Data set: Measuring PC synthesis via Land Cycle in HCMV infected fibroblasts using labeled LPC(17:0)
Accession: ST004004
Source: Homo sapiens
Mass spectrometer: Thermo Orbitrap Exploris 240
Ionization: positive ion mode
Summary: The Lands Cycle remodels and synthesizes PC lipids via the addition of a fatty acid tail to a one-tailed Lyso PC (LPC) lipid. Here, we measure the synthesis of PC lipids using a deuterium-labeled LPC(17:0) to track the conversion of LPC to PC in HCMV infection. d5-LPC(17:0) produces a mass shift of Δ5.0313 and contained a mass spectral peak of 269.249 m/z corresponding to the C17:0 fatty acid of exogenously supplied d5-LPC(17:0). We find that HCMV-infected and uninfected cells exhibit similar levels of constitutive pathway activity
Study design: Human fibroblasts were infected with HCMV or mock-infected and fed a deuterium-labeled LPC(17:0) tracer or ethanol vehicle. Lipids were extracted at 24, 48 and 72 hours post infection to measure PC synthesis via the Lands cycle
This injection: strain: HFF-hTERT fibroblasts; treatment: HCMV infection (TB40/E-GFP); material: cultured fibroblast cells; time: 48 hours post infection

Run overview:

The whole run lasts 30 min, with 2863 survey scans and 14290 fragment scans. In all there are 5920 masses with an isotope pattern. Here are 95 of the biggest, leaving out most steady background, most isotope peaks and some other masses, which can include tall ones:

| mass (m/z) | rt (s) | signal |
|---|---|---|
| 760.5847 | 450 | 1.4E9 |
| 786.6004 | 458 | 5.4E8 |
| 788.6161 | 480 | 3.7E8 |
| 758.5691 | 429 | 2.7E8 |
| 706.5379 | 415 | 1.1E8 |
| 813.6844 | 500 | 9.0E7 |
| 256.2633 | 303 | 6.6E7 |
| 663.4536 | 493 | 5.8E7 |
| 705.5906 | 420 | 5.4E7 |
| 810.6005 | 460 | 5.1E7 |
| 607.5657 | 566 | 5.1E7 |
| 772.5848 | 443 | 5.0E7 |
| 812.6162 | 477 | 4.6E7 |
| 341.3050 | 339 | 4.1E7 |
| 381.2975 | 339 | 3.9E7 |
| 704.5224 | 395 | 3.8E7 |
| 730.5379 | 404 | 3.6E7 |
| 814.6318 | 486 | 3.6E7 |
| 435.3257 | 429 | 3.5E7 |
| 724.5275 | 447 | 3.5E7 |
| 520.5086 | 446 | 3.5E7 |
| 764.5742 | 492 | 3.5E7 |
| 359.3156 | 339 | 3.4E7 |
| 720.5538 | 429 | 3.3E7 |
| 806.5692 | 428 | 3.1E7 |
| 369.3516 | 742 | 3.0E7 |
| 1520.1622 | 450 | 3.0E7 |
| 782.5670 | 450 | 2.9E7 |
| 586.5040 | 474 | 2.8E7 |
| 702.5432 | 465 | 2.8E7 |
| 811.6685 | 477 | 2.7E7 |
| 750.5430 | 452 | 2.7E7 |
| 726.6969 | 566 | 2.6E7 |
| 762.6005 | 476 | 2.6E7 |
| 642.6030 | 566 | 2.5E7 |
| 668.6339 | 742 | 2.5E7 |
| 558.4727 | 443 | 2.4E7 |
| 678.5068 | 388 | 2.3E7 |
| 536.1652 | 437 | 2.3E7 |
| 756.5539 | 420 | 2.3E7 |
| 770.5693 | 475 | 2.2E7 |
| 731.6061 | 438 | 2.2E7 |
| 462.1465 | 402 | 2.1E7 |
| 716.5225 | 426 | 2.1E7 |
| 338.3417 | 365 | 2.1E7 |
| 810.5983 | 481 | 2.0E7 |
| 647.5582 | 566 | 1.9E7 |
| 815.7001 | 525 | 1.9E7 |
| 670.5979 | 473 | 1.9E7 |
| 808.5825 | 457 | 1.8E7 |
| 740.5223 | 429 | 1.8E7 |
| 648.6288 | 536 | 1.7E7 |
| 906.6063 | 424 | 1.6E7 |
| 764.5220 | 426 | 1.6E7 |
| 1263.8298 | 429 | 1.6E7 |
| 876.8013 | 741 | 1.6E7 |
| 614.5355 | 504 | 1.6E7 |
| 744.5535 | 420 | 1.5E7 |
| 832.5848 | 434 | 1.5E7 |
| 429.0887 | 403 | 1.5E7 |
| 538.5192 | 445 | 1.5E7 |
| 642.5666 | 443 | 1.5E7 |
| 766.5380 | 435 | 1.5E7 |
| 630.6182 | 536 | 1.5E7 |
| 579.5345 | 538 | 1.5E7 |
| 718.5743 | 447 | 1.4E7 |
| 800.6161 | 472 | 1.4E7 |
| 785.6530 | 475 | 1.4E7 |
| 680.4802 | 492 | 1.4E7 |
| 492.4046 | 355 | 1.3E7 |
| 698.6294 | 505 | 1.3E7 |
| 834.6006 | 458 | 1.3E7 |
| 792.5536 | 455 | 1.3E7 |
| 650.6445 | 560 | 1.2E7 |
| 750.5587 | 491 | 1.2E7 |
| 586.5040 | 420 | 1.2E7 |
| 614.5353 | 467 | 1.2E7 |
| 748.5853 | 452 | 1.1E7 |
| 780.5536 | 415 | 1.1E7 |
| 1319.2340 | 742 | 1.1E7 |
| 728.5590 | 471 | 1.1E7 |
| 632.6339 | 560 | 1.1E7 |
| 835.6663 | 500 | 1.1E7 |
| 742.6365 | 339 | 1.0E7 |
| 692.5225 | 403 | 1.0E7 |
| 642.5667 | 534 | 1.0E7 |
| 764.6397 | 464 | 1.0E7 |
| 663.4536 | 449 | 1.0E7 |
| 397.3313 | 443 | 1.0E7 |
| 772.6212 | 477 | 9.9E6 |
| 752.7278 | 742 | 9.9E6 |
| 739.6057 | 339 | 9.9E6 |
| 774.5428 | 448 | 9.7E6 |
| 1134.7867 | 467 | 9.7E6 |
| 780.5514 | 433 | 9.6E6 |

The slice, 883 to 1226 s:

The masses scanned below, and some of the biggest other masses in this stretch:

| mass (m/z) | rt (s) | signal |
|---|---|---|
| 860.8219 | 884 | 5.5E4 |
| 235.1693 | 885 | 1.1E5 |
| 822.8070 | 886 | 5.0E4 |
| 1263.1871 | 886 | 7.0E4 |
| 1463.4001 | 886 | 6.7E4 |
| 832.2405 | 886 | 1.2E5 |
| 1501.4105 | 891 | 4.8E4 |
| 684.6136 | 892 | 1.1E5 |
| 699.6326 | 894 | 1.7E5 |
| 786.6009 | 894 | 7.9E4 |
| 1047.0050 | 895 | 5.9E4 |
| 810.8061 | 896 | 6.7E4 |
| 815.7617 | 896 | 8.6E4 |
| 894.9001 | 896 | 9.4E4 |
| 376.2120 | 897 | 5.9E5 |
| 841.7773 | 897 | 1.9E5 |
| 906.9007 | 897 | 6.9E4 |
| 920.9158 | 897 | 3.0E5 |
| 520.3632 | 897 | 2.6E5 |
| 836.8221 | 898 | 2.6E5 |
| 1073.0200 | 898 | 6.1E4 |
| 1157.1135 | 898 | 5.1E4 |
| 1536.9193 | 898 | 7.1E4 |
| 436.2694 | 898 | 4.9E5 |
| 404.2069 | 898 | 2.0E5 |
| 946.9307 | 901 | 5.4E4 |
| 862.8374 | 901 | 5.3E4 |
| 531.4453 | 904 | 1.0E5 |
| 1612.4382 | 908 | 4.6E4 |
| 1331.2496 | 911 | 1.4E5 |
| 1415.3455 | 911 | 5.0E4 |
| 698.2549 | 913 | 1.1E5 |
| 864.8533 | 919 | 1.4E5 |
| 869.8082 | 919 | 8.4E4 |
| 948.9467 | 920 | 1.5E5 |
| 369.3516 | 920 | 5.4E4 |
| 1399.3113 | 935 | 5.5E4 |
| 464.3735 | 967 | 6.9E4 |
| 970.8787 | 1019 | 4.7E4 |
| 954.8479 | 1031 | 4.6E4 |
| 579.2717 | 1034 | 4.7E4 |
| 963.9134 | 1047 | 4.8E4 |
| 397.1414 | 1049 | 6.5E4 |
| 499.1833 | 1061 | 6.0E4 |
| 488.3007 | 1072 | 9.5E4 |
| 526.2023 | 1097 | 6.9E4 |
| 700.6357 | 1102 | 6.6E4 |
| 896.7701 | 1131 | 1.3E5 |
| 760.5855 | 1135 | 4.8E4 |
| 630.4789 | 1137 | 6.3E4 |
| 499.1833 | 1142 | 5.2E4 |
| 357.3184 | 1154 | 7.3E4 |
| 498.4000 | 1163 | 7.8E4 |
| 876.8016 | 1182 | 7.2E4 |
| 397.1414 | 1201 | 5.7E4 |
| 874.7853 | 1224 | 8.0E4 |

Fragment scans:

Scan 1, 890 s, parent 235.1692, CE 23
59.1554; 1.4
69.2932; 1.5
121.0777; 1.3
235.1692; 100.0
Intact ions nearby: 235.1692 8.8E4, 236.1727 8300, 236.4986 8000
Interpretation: Ion formula C15H23O2+; adduct and structure open. This scan alone may not settle the call.

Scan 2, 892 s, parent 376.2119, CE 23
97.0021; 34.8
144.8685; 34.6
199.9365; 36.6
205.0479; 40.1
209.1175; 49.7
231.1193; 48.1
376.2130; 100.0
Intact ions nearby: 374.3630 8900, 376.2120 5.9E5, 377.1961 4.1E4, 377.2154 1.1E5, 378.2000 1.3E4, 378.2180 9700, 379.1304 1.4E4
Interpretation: Best ion formula, uncertain: C21H30NO5+. This scan alone may not settle the call.

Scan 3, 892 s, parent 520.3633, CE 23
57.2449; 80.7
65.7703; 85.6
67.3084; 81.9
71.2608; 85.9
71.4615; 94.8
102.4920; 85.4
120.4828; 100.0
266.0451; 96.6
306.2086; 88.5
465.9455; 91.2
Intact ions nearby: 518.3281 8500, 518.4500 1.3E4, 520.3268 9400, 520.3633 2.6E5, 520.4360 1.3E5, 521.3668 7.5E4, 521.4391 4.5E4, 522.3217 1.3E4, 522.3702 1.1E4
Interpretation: Best ion formula, uncertain: C30H50NO6+. Some main peaks are unassigned, so the spectrum may be mixed.

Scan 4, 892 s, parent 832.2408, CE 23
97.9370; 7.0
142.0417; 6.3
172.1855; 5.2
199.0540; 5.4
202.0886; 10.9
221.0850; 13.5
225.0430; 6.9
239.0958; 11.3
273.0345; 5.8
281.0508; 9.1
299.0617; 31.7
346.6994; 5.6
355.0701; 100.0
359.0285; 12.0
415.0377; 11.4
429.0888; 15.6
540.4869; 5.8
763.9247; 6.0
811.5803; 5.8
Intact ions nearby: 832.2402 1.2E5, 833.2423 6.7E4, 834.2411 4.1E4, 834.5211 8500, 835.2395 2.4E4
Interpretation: Reads as siloxane background ion. Confidence 0.95.

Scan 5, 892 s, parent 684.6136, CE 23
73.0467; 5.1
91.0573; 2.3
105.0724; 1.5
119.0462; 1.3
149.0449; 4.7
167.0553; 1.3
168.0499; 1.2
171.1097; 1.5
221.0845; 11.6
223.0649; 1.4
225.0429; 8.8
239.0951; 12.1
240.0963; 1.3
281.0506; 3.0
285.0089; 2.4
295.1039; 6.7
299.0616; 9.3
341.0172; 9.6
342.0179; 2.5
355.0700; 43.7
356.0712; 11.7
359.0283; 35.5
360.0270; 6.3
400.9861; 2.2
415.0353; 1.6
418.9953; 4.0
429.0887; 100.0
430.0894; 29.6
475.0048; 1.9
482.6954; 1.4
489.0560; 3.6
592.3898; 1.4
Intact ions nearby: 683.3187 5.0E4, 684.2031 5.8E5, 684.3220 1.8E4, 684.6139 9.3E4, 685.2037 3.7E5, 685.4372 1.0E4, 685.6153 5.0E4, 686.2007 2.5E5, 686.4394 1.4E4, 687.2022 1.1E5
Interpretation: Reads as siloxane background ion. Confidence 0.95. The spectrum may be mixed.

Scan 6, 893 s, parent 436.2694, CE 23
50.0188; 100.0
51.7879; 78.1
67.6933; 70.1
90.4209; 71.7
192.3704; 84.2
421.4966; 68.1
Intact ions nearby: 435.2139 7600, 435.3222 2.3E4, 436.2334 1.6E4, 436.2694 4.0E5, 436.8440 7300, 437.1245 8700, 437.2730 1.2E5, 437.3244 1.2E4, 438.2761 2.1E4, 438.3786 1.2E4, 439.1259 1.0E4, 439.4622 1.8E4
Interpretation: Best ion formula, uncertain: C24H38NO6+. This scan alone may not settle the call. Some main peaks are unassigned, so the spectrum may be mixed.

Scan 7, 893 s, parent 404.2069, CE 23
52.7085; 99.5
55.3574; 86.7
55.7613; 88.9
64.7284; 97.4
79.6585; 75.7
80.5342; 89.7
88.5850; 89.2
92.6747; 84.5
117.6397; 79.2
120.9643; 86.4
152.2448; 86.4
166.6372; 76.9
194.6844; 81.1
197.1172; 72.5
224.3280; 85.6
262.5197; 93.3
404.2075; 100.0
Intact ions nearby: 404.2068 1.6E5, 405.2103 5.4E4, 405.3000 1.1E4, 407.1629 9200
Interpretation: Best ion formula, uncertain: C22H30NO6+. This scan alone may not settle the call. Some main peaks are unassigned, so the spectrum may be mixed.

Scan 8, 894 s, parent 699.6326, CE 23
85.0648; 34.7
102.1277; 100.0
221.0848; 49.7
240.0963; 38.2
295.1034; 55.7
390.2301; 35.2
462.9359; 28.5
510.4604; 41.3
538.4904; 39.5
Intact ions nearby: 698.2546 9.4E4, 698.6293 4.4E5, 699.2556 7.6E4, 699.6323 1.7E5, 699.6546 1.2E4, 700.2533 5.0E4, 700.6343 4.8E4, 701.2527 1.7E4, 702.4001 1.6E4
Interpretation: Ion formula C42H84NO6+; adduct and structure open. What was isolated is the M+1 isotope of that ion.

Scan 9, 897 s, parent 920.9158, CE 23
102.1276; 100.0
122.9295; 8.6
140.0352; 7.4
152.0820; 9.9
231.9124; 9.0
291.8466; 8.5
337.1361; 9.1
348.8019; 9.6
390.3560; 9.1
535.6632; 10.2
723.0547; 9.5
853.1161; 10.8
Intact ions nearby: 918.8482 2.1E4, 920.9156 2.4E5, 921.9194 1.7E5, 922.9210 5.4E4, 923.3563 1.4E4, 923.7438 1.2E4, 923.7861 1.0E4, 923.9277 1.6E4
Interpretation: No confident formula. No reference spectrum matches.

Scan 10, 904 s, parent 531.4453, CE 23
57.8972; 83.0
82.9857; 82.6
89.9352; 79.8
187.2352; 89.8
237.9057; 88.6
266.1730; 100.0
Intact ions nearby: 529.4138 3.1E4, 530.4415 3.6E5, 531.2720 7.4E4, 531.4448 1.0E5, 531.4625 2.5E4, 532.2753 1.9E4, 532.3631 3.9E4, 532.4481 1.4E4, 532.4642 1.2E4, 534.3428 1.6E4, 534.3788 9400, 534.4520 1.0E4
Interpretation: Best ion formula, uncertain: C30H60NO6+. What was isolated is the M+1 isotope of that ion.

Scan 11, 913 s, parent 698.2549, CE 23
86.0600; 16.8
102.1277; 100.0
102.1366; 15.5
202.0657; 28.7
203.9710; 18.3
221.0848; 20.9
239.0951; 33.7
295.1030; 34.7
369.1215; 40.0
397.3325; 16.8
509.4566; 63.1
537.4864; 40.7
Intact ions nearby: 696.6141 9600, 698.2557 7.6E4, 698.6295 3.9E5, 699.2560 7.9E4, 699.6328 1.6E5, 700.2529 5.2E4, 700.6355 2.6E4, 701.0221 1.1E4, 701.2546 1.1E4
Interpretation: No confident formula. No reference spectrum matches. The spectrum may be mixed.

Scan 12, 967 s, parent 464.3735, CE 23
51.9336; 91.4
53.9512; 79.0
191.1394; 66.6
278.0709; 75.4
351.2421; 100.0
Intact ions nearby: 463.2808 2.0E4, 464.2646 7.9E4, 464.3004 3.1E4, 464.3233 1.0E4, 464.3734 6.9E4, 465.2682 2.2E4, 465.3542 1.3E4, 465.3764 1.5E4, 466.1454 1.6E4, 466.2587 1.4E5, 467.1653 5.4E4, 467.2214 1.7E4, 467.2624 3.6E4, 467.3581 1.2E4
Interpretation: Best ion formula, uncertain: C28H50NO4+. Some main peaks are unassigned, so the spectrum may be mixed. The spectrum may be mixed.

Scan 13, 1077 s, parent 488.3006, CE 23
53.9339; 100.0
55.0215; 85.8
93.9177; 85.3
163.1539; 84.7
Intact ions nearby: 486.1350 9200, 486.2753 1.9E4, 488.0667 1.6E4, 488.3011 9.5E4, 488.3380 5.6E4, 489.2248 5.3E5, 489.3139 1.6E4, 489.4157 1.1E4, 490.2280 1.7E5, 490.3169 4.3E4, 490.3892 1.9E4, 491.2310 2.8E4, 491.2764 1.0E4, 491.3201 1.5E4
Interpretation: Best ion formula, uncertain: C28H42NO6+.

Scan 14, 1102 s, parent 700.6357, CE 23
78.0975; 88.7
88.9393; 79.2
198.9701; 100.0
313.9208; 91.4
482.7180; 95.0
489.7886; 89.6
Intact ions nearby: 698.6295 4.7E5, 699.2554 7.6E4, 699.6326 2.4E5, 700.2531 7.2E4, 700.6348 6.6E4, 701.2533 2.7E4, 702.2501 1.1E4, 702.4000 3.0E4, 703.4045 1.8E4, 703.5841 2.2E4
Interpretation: Best ion formula, uncertain: C42H84NO6+. What was isolated is the M+2 isotope of that ion. The spectrum may be mixed.

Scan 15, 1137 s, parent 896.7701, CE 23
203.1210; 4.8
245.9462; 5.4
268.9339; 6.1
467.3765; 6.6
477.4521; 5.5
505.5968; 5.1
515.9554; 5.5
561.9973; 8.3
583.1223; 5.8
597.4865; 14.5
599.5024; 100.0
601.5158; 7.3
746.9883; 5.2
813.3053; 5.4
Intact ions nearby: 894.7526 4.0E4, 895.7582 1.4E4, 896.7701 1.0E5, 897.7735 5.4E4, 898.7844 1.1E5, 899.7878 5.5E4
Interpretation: Best ion formula, uncertain: C55H103NNaO6+. This ion alone may not settle the call. Confidence 0.51.
Annotated peaks:
  597.4865: C37H66NaO4+
  601.5158: C37H70NaO4+

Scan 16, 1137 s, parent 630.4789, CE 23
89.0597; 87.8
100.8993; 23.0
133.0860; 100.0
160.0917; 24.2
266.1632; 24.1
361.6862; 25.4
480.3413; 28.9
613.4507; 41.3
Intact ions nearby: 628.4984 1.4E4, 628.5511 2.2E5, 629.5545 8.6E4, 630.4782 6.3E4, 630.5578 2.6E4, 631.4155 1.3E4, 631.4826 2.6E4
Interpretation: Best ion formula, uncertain: C31H68NO11+. Confidence 0.65.
Candidates for C31H64O11 [M+NH4]+, with the chance of each:
  CCCCCCCCCCCOCCOCCOCCOCCOCCOCCOCCOCCOCCOCCO 0.11
  other 0.89
Annotated peaks:
  89.0597: C4H9O2+
  133.0860: C6H13O3+
  613.4507: C31H65O11+ (NH3 lost)

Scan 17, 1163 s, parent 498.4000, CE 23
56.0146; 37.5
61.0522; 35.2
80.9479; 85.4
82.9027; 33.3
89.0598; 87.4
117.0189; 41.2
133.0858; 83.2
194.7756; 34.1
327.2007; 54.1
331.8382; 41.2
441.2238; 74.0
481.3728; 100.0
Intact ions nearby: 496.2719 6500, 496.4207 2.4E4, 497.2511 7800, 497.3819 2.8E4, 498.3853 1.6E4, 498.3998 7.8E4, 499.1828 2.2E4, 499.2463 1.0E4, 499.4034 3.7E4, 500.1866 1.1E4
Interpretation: Ion formula C25H56NO8+; adduct and structure open. Confidence 0.90. Likely class: Organooxygen compounds.
Annotated peaks:
  89.0598: C4H9O2+
  117.0189: C4H5O4+
  133.0858: C6H13O3+
  327.2007: C14H31O8+ (C11H25N lost)
  481.3728: C25H53O8+ (NH3 lost)

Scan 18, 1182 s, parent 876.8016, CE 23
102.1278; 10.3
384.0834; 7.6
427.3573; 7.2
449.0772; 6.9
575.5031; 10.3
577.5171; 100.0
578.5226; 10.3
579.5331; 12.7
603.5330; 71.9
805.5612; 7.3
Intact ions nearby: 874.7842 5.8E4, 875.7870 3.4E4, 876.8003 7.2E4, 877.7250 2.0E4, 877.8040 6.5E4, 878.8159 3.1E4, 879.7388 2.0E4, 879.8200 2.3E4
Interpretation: Ion formula C55H106NO6+; adduct and structure open.

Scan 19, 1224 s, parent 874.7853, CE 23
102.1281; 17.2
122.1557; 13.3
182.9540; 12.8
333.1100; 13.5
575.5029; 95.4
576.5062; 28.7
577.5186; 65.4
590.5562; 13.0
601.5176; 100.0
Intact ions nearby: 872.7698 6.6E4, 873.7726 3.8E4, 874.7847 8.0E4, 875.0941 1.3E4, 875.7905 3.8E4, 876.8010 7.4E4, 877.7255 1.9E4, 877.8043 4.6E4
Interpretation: Ion formula C55H104NO6+; adduct and structure open. Confidence 1.00. Likely class: Glycerolipids.
Annotated peaks:
  575.5029: C37H67O4+
  577.5186: C37H69O4+
  601.5176: C39H69O4+

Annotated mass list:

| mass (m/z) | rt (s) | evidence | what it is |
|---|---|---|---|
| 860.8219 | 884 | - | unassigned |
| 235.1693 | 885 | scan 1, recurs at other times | probably C15H23O2+ (perhaps background, or a peak's tail) |
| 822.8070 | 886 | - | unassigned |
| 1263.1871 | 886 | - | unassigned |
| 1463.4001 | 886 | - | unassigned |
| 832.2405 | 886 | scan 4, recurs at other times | probably a siloxane background ion (perhaps background, or a peak's tail) |
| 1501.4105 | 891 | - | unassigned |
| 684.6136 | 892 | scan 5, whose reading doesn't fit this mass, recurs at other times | unassigned (perhaps background, or a peak's tail) |
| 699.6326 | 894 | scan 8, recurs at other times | perhaps an isotope peak of C42H84NO6+ (perhaps background, or a peak's tail) |
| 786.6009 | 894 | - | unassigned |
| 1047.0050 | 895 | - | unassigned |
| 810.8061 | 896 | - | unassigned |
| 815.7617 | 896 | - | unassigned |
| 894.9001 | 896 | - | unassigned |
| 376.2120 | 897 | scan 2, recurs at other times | tentatively C21H30NO5+ (perhaps background, or a peak's tail) |
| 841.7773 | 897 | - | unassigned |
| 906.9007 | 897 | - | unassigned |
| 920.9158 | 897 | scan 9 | unassigned |
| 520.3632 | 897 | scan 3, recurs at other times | tentatively C30H50NO6+ (the spectrum may be mixed) (perhaps background, or a peak's tail) |
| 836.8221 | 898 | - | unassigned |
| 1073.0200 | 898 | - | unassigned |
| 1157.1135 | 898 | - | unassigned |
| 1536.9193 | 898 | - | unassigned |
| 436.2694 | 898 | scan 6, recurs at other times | tentatively C24H38NO6+ (the spectrum may be mixed) (perhaps background, or a peak's tail) |
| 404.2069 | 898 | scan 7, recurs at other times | tentatively C22H30NO6+ (the spectrum may be mixed) (perhaps background, or a peak's tail) |
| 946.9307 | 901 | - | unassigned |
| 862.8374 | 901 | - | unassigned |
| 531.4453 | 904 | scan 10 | perhaps an isotope peak of C30H60NO6+ |
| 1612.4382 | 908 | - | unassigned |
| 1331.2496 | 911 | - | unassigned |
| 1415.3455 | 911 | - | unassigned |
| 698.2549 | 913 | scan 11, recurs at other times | unassigned (perhaps background, or a peak's tail) |
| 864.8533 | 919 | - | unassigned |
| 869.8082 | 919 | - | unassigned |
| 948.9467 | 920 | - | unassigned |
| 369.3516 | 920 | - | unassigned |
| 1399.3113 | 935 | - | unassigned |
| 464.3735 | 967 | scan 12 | tentatively C28H50NO4+ (the spectrum may be mixed) |
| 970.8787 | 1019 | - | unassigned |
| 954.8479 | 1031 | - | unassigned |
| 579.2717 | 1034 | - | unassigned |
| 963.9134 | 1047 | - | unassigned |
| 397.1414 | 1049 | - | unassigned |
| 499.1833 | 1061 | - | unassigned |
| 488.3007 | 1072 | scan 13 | tentatively C28H42NO6+ |
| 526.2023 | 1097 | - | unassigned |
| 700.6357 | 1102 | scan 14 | perhaps an isotope peak of C42H84NO6+ |
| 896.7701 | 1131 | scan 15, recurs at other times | tentatively C55H103NNaO6+ (perhaps background, or a peak's tail) |
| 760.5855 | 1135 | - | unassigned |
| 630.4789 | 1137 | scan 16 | tentatively C31H68NO11+ |
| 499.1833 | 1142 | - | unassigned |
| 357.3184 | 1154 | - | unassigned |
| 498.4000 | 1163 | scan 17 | C25H56NO8+ |
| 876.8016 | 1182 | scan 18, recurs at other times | probably C55H106NO6+ (perhaps background, or a peak's tail) |
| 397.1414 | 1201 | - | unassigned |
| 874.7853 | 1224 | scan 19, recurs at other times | C55H104NO6+ (perhaps background, or a peak's tail) |